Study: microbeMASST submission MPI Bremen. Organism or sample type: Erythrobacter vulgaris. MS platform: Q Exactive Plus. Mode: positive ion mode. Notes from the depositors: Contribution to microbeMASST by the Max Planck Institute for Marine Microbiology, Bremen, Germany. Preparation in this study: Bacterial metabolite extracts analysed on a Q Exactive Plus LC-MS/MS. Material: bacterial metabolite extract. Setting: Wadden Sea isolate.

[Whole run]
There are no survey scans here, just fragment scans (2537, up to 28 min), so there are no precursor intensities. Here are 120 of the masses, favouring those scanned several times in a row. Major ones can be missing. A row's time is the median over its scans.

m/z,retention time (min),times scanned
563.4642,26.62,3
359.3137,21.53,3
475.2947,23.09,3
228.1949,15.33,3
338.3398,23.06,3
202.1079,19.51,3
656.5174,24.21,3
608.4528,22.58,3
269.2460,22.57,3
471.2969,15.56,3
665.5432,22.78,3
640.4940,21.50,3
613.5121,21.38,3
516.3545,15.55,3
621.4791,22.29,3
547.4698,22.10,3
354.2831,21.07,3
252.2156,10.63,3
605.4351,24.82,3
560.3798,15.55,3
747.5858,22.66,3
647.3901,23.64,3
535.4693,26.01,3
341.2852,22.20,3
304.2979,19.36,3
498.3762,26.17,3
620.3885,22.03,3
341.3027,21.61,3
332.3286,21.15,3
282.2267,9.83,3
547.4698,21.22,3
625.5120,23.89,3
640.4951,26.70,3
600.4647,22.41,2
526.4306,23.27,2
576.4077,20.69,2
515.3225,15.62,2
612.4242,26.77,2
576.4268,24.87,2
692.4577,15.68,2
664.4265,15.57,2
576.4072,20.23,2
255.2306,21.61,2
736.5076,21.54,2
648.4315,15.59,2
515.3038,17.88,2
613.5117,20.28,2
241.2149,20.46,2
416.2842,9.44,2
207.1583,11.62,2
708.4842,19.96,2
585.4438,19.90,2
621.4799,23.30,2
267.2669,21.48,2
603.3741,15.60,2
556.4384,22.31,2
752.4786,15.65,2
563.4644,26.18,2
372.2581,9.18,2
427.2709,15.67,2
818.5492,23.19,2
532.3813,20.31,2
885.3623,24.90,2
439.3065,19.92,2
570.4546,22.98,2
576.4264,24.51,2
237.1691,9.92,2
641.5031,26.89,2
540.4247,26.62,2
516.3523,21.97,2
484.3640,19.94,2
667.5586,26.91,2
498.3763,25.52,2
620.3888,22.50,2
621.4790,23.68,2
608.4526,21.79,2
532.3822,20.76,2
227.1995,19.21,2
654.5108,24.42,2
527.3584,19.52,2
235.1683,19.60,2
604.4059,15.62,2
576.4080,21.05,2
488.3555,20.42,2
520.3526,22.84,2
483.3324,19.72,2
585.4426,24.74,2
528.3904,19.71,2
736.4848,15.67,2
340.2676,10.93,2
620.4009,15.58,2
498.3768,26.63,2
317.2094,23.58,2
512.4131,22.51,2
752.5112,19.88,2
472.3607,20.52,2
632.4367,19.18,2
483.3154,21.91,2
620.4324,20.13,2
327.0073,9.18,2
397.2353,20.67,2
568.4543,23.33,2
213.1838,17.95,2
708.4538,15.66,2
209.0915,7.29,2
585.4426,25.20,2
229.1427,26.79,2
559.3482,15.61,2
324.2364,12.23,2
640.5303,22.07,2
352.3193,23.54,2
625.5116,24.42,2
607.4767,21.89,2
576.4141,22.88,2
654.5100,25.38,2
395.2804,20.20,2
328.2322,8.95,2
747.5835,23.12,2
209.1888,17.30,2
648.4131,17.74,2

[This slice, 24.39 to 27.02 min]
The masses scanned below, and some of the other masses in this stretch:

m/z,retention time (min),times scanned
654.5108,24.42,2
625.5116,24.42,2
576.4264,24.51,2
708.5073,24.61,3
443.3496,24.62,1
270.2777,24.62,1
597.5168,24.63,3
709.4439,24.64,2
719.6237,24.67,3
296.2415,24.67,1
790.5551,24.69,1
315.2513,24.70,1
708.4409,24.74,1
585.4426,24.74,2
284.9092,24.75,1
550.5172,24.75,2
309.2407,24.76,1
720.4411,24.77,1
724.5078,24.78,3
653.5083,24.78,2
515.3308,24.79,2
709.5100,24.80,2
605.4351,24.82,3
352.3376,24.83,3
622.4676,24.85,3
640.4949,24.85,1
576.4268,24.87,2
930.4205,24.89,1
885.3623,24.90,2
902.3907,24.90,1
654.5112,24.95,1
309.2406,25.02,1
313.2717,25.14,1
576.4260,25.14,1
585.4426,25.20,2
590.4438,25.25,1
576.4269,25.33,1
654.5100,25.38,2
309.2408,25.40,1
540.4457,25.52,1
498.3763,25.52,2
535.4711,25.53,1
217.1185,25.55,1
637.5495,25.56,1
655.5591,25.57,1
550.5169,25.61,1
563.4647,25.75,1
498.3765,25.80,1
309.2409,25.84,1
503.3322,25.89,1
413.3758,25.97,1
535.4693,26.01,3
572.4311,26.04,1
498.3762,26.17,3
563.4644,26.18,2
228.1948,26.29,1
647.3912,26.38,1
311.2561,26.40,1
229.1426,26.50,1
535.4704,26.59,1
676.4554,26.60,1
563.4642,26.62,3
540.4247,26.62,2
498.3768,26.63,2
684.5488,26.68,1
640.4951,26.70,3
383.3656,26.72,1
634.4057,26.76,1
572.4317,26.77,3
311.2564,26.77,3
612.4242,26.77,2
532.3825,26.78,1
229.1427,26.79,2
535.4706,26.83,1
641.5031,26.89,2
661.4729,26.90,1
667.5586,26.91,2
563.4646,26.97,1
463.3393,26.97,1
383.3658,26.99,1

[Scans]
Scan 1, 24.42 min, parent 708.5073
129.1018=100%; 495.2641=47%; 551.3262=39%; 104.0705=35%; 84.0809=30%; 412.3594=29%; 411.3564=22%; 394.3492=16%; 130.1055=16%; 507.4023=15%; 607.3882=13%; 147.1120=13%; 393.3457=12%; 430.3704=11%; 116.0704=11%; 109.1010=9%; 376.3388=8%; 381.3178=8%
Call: Fragments with one fitting formula: 147.1120 C6H15N2O2+, 129.1018 C6H13N2O+, 116.0704 C5H10NO2+, 109.1010 C8H13+, 104.0705 C4H10NO2+, 84.0809 C5H10N+. Possible markers: 84.0809 (lysine or pipecolate immonium).

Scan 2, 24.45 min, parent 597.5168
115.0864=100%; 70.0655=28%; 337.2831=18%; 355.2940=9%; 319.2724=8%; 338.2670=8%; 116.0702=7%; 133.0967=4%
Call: Likely formula C35H68N2O5 ([M+H]+, ion C35H69N2O5+). Estimated probability 0.99. Likely class: Carboxylic acids and derivatives.
Annotated peaks: 355.2940 C20H39N2O3+; 338.2670 C20H36NO3+; 337.2831 C20H37N2O2+; 133.0967 C5H13N2O2+; 116.0702 C5H10NO2+; 115.0864 C5H11N2O+; 70.0655 C4H8N+
Ranked candidates for C35H68N2O5 [M+H]+: CCCCCCCCCCCCC(CC(=O)NC(CCCN)C(=O)O)OC(=O)CCCCCCCCCCCC(C)C (in silico), p=0.10; CC(C)CCCCCCCCCCCC(=O)OC(CCCCCCCCCC(C)C)CC(=O)NC(CCCN)C(=O)O (in silico), p=0.05; CCCCCCCCCCCCCCC(=O)OC(CCCCCCC)CCCCCCC(=O)NC(CCCN)C(=O)O, p=0.03; 5-amino-2-(9-undecanoyloxynonadecanoylamino)pentanoic acid, CCCCCCCCCCC(=O)OC(CCCCCCCCCC)CCCCCCCC(=O)NC(CCCN)C(=O)O, p=0.03; none of these, p=0.79

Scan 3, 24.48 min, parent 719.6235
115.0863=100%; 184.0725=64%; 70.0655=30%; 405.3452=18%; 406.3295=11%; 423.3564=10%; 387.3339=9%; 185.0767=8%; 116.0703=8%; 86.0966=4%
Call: Fragments with one fitting formula: 116.0703 C5H10NO2+, 115.0863 C5H11N2O+, 70.0655 C4H8N+. Possible markers: 70.0655 (proline immonium).

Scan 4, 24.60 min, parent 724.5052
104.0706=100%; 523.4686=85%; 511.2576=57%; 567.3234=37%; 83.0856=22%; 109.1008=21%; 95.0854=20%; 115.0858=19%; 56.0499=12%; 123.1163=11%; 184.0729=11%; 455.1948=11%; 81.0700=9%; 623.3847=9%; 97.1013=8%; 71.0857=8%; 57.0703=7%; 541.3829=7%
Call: Best ion formula, uncertain: C37H75NO10P+.

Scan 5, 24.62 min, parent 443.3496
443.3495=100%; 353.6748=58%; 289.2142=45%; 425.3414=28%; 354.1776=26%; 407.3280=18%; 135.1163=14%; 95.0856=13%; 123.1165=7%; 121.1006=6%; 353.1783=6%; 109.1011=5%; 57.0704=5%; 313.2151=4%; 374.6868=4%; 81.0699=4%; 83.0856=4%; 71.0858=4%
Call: Likely formula C29H46O3 ([M+H]+, ion C29H47O3+).

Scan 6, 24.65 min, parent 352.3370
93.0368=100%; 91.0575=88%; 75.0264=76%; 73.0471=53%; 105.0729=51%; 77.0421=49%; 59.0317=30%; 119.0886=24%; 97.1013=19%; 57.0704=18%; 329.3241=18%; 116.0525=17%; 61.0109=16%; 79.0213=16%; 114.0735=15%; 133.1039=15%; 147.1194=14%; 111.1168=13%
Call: Fragments with one fitting formula: 111.1168 C8H15+, 97.1013 C7H13+, 57.0704 C4H9+.

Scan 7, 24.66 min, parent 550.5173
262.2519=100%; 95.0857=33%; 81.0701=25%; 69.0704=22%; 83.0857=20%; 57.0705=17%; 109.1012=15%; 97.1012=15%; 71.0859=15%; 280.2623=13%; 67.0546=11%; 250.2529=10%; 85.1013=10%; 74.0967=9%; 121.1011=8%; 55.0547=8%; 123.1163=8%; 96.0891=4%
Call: Likely the lipid Cer 35:2;O2 (C35H67NO3, [M+H]+). Estimated probability 0.73.
Annotated peaks: 280.2623 C18H34NO+; 262.2519 C18H32N+; 250.2529 C17H32N+; 123.1163 C9H15+; 121.1011 C9H13+; 109.1012 C8H13+; 97.1012 C7H13+; 95.0857 C7H11+; 85.1013 C6H13+; 83.0857 C6H11+; 81.0701 C6H9+; 74.0967 C4H12N+; 71.0859 C5H11+; 69.0704 C5H9+; 67.0546 C5H7+; 57.0705 C4H9+; 55.0547 C4H7+

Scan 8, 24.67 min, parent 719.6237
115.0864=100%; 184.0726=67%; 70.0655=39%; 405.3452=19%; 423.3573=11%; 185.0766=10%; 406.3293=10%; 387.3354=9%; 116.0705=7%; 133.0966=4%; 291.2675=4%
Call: Fragments with one fitting formula: 116.0705 C5H10NO2+, 115.0864 C5H11N2O+, 70.0655 C4H8N+. Possible markers: 70.0655 (proline immonium).

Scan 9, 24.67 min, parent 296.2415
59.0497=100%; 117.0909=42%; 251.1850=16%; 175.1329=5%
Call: Likely formula C14H30O5 ([M+NH4]+, ion C14H34NO5+). Estimated probability 0.71.
Annotated peaks: 251.1850 C12H27O5+; 117.0909 C6H13O2+; 59.0497 C3H7O+
Ranked candidates for C14H30O5 [M+NH4]+: CCOCC(C)OCC(C)OCC(C)OCC(C)O, p=0.27; 2-[2-[2-(2-ethoxypropoxy)propoxy]propoxy]propan-1-ol, CCOC(C)COC(C)COC(C)COC(C)CO, p=0.08; CCOCCCOCCCOCCCOCCCO (in silico), p=0.03; none of these, p=0.62

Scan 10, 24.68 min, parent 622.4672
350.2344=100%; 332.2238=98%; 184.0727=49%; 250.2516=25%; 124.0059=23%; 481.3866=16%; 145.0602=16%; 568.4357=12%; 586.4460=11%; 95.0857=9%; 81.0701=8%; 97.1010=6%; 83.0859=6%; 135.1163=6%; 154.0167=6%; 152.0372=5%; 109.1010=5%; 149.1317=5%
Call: Fragments with one fitting formula: 145.0602 C5H9N2O3+, 135.1163 C10H15+, 97.1010 C7H13+, 95.0857 C7H11+, 83.0859 C6H11+, 81.0701 C6H9+.

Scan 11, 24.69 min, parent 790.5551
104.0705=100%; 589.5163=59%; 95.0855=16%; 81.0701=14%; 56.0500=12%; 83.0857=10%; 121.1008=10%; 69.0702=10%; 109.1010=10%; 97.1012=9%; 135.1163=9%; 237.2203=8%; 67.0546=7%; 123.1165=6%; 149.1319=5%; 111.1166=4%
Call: Likely the lipid PS 36:1 (C42H80NO10P, [M+H]+). Estimated probability 0.85.
Annotated peaks: 589.5163 C38H69O4+; 237.2203 C16H29O+; 149.1319 C11H17+; 135.1163 C10H15+; 123.1165 C9H15+; 121.1008 C9H13+; 111.1166 C8H15+; 109.1010 C8H13+; 104.0705 C4H10NO2+; 97.1012 C7H13+; 95.0855 C7H11+; 83.0857 C6H11+; 81.0701 C6H9+; 69.0702 C5H9+; 67.0546 C5H7+; 56.0500 C3H6N+

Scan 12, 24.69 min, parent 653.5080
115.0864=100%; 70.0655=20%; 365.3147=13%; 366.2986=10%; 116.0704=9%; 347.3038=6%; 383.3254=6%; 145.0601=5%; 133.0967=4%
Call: [M+H]+ of C37H68N2O7; a weak lead is CC(C)CCCCCCCC=CCCC(=O)OC(CCCCCCCCCCCC(C)C)CC(=O)NCC(=O)NC(CO)C(=O)O or something close to it. Estimated probability 0.51.
Annotated peaks: 383.3254 C22H43N2O3+; 366.2986 C22H40NO3+; 365.3147 C22H41N2O2+; 347.3038 C22H39N2O+; 145.0601 C5H9N2O3+; 133.0967 C5H13N2O2+; 116.0704 C5H10NO2+; 115.0864 C5H11N2O+; 70.0655 C4H8N+
Ranked candidates for C37H68N2O7 [M+H]+: CC(C)CCCCCCCC=CCCC(=O)OC(CCCCCCCCCCCC(C)C)CC(=O)NCC(=O)NC(CO)C(=O)O, p=0.27; none of these, p=0.73

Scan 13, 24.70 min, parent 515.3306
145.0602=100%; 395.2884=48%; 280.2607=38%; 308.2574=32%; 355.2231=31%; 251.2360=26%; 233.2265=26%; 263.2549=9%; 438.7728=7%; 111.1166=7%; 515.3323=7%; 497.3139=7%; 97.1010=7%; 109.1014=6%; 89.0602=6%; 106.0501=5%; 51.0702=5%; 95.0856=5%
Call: Likely formula C26H46N2O8 ([M+H]+, ion C26H47N2O8+). Estimated probability 0.79.
Annotated peaks: 515.3323 precursor; 395.2884 C22H39N2O4+; 355.2231 C18H31N2O5+; 308.2574 C19H34NO2+; 251.2360 C17H31O+; 233.2265 C17H29+; 145.0602 C5H9N2O3+; 111.1166 C8H15+; 109.1014 C8H13+; 106.0501 C3H8NO3+; 97.1010 C7H13+; 95.0856 C7H11+; 89.0602 C4H9O2+

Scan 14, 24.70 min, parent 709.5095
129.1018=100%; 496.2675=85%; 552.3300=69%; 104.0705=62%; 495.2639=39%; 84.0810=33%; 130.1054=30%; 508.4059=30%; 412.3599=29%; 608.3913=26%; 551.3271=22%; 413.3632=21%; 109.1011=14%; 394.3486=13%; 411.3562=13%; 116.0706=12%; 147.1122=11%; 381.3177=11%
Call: Fragments with one fitting formula: 147.1122 C6H15N2O2+, 129.1018 C6H13N2O+, 116.0706 C5H10NO2+, 109.1011 C8H13+, 104.0705 C4H10NO2+, 84.0810 C5H10N+. Possible markers: 84.0810 (lysine or pipecolate immonium).

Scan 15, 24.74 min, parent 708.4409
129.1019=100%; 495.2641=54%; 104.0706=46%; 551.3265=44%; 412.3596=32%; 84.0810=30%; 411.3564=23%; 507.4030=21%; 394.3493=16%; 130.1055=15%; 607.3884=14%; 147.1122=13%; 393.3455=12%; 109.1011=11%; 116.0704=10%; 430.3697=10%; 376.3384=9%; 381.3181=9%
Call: Fragments with one fitting formula: 147.1122 C6H15N2O2+, 129.1019 C6H13N2O+, 116.0704 C5H10NO2+, 109.1011 C8H13+, 104.0706 C4H10NO2+, 84.0810 C5H10N+. Possible markers: 84.0810 (lysine or pipecolate immonium).

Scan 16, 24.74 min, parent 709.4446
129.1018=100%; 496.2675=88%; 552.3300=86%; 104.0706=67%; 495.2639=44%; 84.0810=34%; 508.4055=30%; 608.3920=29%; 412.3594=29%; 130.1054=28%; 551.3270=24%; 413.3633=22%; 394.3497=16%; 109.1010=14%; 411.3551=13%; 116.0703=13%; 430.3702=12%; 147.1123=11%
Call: Fragments with one fitting formula: 147.1123 C6H15N2O2+, 129.1018 C6H13N2O+, 116.0703 C5H10NO2+, 109.1010 C8H13+, 104.0706 C4H10NO2+, 84.0810 C5H10N+. Possible markers: 84.0810 (lysine or pipecolate immonium).

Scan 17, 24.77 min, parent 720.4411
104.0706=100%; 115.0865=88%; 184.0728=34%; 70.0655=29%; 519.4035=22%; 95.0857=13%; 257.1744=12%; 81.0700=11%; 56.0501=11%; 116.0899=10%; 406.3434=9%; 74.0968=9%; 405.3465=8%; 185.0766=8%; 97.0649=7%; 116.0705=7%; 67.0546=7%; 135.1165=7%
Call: Best ion formula, uncertain: C36H67NO11P+. Estimated probability 0.51.
Annotated peaks: 519.4035 C32H55O5+; 406.3434 C22H49NO3P+; 257.1744 C14H25O4+; 184.0728 C5H15NO4P+; 135.1165 C10H15+; 116.0705 C5H10NO2+; 104.0706 C4H10NO2+; 97.0649 C6H9O+; 95.0857 C7H11+; 81.0700 C6H9+; 74.0968 C4H12N+; 70.0655 C4H8N+; 67.0546 C5H7+; 56.0501 C3H6N+

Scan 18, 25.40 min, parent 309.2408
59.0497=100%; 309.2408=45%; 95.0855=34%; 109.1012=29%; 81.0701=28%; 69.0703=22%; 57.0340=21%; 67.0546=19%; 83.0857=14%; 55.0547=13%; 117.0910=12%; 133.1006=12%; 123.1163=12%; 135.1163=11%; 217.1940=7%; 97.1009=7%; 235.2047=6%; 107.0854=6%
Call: The ion is C19H33O3+. Estimated probability 1.00.
Annotated peaks: 309.2408 precursor; 235.2047 C16H27O+; 217.1940 C16H25+; 135.1163 C10H15+; 133.1006 C10H13+; 123.1163 C9H15+; 117.0910 C6H13O2+; 109.1012 C8H13+; 107.0854 C8H11+; 97.1009 C7H13+; 95.0855 C7H11+; 83.0857 C6H11+; 81.0701 C6H9+; 69.0703 C5H9+; 67.0546 C5H7+; 59.0497 C3H7O+; 57.0340 C3H5O+; 55.0547 C4H7+

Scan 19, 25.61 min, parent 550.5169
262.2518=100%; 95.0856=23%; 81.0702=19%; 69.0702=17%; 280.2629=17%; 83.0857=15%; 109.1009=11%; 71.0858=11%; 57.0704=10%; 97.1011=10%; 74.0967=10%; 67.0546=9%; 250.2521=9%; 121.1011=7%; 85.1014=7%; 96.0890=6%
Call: The ion is C35H68NO3+. Estimated probability 0.98.
Annotated peaks: 280.2629 C18H34NO+; 262.2518 C18H32N+; 250.2521 C17H32N+; 121.1011 C9H13+; 109.1009 C8H13+; 97.1011 C7H13+; 95.0856 C7H11+; 85.1014 C6H13+; 83.0857 C6H11+; 81.0702 C6H9+; 74.0967 C4H12N+; 71.0858 C5H11+; 69.0702 C5H9+; 67.0546 C5H7+; 57.0704 C4H9+

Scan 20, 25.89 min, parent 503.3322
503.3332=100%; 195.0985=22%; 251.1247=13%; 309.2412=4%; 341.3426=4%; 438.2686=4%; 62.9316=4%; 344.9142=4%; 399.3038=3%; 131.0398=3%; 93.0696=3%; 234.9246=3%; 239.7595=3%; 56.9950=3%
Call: The ion is C28H48NaO6+. Estimated probability 0.94.
Annotated peaks: 503.3332 precursor; 309.2412 C19H33O3+; 251.1247 C12H20NaO4+; 195.0985 C9H16NaO3+; 93.0696 C7H9+; 56.9950 H2NaO2+

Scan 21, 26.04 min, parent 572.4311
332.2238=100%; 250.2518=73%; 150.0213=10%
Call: The ion is C32H62NO5S+. Estimated probability 0.98.
Annotated peaks: 332.2238 C17H34NO3S+; 250.2518 C17H32N+; 150.0213 C4H8NO3S+
Ranked candidates: CCCCCC=CCCCCCCCC(=O)NC(CS(=O)(=O)O)C(O)C=CCCCCCCCCCCCC as [M+H]+, p=0.28; CC(C)CCCCCCCCCC=CC(O)C(CS(=O)(=O)O)NC(=O)C(O)CCCCCCCCCCC(C)C as [M+H-H2O]+, p=0.09; none of these, p=0.63

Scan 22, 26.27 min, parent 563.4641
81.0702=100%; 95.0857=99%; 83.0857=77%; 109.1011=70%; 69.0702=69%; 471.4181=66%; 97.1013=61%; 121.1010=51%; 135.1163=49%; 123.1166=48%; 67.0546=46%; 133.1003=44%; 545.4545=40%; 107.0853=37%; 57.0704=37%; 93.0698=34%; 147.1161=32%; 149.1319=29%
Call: Best ion formula, uncertain: C35H63O5+. Estimated probability 0.79.
Annotated peaks: 545.4545 C35H61O4+; 471.4181 C32H55O2+; 149.1319 C11H17+; 147.1161 C11H15+; 135.1163 C10H15+; 133.1003 C10H13+; 123.1166 C9H15+; 121.1010 C9H13+; 109.1011 C8H13+; 107.0853 C8H11+; 97.1013 C7H13+; 95.0857 C7H11+; 93.0698 C7H9+; 83.0857 C6H11+; 81.0702 C6H9+; 69.0702 C5H9+; 67.0546 C5H7+; 57.0704 C4H9+

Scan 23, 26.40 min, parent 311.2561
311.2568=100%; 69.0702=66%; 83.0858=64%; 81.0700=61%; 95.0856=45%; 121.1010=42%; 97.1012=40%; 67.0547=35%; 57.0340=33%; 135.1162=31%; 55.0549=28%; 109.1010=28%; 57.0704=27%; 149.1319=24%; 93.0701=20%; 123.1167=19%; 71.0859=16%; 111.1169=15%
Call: The ion is C19H35O3+. Possibly formed in the source. Estimated probability 1.00.
Annotated peaks: 311.2568 precursor; 149.1319 C11H17+; 135.1162 C10H15+; 123.1167 C9H15+; 121.1010 C9H13+; 111.1169 C8H15+; 109.1010 C8H13+; 97.1012 C7H13+; 95.0856 C7H11+; 93.0701 C7H9+; 83.0858 C6H11+; 81.0700 C6H9+; 71.0859 C5H11+; 69.0702 C5H9+; 67.0547 C5H7+; 57.0704 C4H9+; 57.0340 C3H5O+; 55.0549 C4H7+

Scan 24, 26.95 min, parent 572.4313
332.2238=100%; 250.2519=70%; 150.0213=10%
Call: The ion is C32H62NO5S+. Estimated probability 0.98.
Annotated peaks: 332.2238 C17H34NO3S+; 250.2519 C17H32N+; 150.0213 C4H8NO3S+
Ranked candidates: CCCCCC=CCCCCCCCC(=O)NC(CS(=O)(=O)O)C(O)C=CCCCCCCCCCCCC as [M+H]+, p=0.28; CC(C)CCCCCCCCCC=CC(O)C(CS(=O)(=O)O)NC(=O)C(O)CCCCCCCCCCC(C)C as [M+H-H2O]+, p=0.09; none of these, p=0.63

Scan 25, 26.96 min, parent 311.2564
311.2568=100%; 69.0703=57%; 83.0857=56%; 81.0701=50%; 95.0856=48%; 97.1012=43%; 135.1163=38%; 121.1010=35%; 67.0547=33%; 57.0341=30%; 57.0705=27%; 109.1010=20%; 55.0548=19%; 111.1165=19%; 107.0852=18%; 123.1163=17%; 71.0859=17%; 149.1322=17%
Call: The ion is C19H35O3+. Estimated probability 1.00. Likely class: Glycerolipids. Possibly formed in the source.
Annotated peaks: 311.2568 precursor; 149.1322 C11H17+; 135.1163 C10H15+; 123.1163 C9H15+; 121.1010 C9H13+; 111.1165 C8H15+; 109.1010 C8H13+; 107.0852 C8H11+; 97.1012 C7H13+; 95.0856 C7H11+; 83.0857 C6H11+; 81.0701 C6H9+; 71.0859 C5H11+; 69.0703 C5H9+; 67.0547 C5H7+; 57.0705 C4H9+; 57.0341 C3H5O+; 55.0548 C4H7+

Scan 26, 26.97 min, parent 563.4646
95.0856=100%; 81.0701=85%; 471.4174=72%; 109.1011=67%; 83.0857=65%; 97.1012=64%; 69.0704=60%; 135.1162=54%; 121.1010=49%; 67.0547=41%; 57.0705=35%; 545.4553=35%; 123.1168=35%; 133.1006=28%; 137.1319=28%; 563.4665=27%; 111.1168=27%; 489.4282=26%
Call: Best ion formula, uncertain: C35H63O5+. Estimated probability 0.79.
Annotated peaks: 563.4665 precursor; 545.4553 C35H61O4+; 489.4282 C32H57O3+; 471.4174 C32H55O2+; 137.1319 C10H17+; 135.1162 C10H15+; 133.1006 C10H13+; 123.1168 C9H15+; 121.1010 C9H13+; 111.1168 C8H15+; 109.1011 C8H13+; 97.1012 C7H13+; 95.0856 C7H11+; 83.0857 C6H11+; 81.0701 C6H9+; 69.0704 C5H9+; 67.0547 C5H7+; 57.0705 C4H9+

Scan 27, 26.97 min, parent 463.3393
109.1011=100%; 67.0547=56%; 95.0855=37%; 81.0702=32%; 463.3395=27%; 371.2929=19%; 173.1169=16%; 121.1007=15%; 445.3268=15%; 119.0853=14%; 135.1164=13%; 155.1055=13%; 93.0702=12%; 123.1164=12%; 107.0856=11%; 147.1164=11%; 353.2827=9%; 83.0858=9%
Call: The ion is C28H47O5+. Estimated probability 0.93.
Annotated peaks: 463.3395 precursor; 371.2929 C25H39O2+; 353.2827 C25H37O+; 173.1169 C9H17O3+; 155.1055 C9H15O2+; 147.1164 C11H15+; 135.1164 C10H15+; 123.1164 C9H15+; 121.1007 C9H13+; 119.0853 C9H11+; 109.1011 C8H13+; 107.0856 C8H11+; 95.0855 C7H11+; 93.0702 C7H9+; 83.0858 C6H11+; 81.0702 C6H9+; 67.0547 C5H7+

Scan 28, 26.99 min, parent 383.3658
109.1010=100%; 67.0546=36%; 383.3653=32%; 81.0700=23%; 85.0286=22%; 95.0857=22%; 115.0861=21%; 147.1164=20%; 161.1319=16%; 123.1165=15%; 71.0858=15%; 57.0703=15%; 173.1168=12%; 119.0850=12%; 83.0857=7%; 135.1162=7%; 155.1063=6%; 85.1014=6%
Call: The ion is C28H47+. Estimated probability 0.95.
Annotated peaks: 383.3653 precursor; 161.1319 C12H17+; 147.1164 C11H15+; 135.1162 C10H15+; 123.1165 C9H15+; 119.0850 C9H11+; 109.1010 C8H13+; 95.0857 C7H11+; 85.1014 C6H13+; 83.0857 C6H11+; 81.0700 C6H9+; 71.0858 C5H11+; 67.0546 C5H7+; 57.0703 C4H9+
Ranked candidates for C28H48O [M+H-H2O]+: Campesterol, CC(C)C(C)CCC(C)C1CCC2C3CC=C4CC(O)CCC4(C)C3CCC12C, p=0.14; none of these, p=0.86

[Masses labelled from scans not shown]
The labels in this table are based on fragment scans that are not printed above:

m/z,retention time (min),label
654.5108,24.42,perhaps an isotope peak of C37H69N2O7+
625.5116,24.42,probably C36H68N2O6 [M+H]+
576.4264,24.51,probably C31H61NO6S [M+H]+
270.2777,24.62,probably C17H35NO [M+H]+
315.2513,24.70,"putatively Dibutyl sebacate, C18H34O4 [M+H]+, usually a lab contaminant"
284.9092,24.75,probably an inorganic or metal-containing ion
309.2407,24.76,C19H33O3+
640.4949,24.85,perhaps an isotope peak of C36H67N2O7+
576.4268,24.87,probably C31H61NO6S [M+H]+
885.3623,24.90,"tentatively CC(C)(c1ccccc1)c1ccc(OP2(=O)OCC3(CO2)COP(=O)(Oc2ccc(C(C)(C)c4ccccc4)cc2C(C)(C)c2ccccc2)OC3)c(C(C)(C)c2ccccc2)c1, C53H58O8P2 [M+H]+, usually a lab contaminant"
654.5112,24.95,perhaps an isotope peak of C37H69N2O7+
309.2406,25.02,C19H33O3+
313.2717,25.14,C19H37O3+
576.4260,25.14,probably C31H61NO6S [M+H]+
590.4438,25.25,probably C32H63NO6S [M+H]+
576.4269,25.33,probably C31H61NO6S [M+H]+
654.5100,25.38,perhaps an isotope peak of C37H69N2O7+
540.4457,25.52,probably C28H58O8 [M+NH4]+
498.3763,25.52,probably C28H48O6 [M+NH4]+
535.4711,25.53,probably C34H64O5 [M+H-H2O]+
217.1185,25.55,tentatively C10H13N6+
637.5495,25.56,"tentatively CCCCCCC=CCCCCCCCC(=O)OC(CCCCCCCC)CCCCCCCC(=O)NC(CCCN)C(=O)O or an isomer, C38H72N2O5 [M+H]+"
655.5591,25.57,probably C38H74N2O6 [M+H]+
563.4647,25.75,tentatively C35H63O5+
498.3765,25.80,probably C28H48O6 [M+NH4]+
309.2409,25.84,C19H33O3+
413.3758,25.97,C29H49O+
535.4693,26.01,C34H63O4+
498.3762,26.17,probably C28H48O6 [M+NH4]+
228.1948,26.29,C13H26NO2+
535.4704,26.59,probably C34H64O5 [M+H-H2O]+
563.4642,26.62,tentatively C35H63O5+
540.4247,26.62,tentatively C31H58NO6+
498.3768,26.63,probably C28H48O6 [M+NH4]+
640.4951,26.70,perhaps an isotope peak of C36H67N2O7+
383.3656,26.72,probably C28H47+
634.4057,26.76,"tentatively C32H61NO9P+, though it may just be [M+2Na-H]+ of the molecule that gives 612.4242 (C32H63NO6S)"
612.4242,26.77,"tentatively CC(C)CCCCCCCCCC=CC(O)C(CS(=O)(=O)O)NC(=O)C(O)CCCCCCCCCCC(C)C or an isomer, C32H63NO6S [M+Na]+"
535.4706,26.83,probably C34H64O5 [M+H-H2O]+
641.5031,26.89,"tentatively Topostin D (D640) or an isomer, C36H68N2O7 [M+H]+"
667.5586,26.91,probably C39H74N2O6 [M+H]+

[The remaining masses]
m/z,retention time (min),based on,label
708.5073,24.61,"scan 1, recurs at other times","unassigned (perhaps background, or a peak's tail)"
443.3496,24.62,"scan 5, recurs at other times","probably C29H46O3 [M+H]+ (perhaps background, or a peak's tail)"
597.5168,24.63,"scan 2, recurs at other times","probably C35H68N2O5 [M+H]+ (perhaps background, or a peak's tail)"
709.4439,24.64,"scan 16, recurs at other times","unassigned (perhaps background, or a peak's tail)"
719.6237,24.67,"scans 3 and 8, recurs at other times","unassigned (perhaps background, or a peak's tail)"
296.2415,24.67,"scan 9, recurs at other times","probably C14H30O5 [M+NH4]+ (perhaps background, or a peak's tail)"
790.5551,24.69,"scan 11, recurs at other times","likely PS 36:1, C42H80NO10P [M+H]+ (perhaps background, or a peak's tail)"
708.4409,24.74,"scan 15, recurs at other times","unassigned (perhaps background, or a peak's tail)"
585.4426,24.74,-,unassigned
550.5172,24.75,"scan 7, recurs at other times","likely Cer 35:2;O2, C35H67NO3 [M+H]+ (perhaps background, or a peak's tail)"
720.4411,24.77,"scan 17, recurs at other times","tentatively C36H67NO11P+ (perhaps background, or a peak's tail)"
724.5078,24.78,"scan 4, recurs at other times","tentatively C37H75NO10P+ (perhaps background, or a peak's tail)"
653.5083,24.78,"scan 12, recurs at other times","tentatively CC(C)CCCCCCCC=CCCC(=O)OC(CCCCCCCCCCCC(C)C)CC(=O)NCC(=O)NC(CO)C(=O)O or an isomer, C37H68N2O7 [M+H]+ (perhaps background, or a peak's tail)"
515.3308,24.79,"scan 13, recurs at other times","probably C26H46N2O8 [M+H]+ (perhaps background, or a peak's tail)"
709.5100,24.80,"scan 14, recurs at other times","unassigned (perhaps background, or a peak's tail)"
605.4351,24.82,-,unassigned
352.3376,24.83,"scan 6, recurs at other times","unassigned (perhaps background, or a peak's tail)"
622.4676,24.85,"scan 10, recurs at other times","unassigned (perhaps background, or a peak's tail)"
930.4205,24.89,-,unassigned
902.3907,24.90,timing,"probably [M+NH4]+ of the molecule that gives 885.3623 (C53H58O8P2), usually a lab contaminant"
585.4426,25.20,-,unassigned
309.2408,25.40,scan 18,C19H33O3+
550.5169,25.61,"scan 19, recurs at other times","C35H68NO3+ (perhaps background, or a peak's tail)"
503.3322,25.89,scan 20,C28H48NaO6+
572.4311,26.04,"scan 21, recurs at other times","C32H62NO5S+ (perhaps background, or a peak's tail)"
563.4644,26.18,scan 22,tentatively C35H63O5+
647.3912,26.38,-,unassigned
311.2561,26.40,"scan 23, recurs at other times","C19H35O3+ (perhaps background, or a peak's tail)"
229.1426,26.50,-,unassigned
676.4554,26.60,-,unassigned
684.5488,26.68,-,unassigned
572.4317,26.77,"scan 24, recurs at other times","C32H62NO5S+ (perhaps background, or a peak's tail)"
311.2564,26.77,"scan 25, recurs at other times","C19H35O3+ (perhaps background, or a peak's tail)"
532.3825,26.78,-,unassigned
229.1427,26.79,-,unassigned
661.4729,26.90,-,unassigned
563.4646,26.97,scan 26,tentatively C35H63O5+
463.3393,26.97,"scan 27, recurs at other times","C28H47O5+ (perhaps background, or a peak's tail)"
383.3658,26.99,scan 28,C28H47+

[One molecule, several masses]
- At 24.90 min, 2 masses probably come from one molecule, tentatively CC(C)(c1ccccc1)c1ccc(OP2(=O)OCC3(CO2)COP(=O)(Oc2ccc(C(C)(C)c4ccccc4)cc2C(C)(C)c2ccccc2)OC3)c(C(C)(C)c2ccccc2)c1 (C53H58O8P2), usually a lab contaminant: 885.3623 [M+H]+ and 902.3907 [M+NH4]+.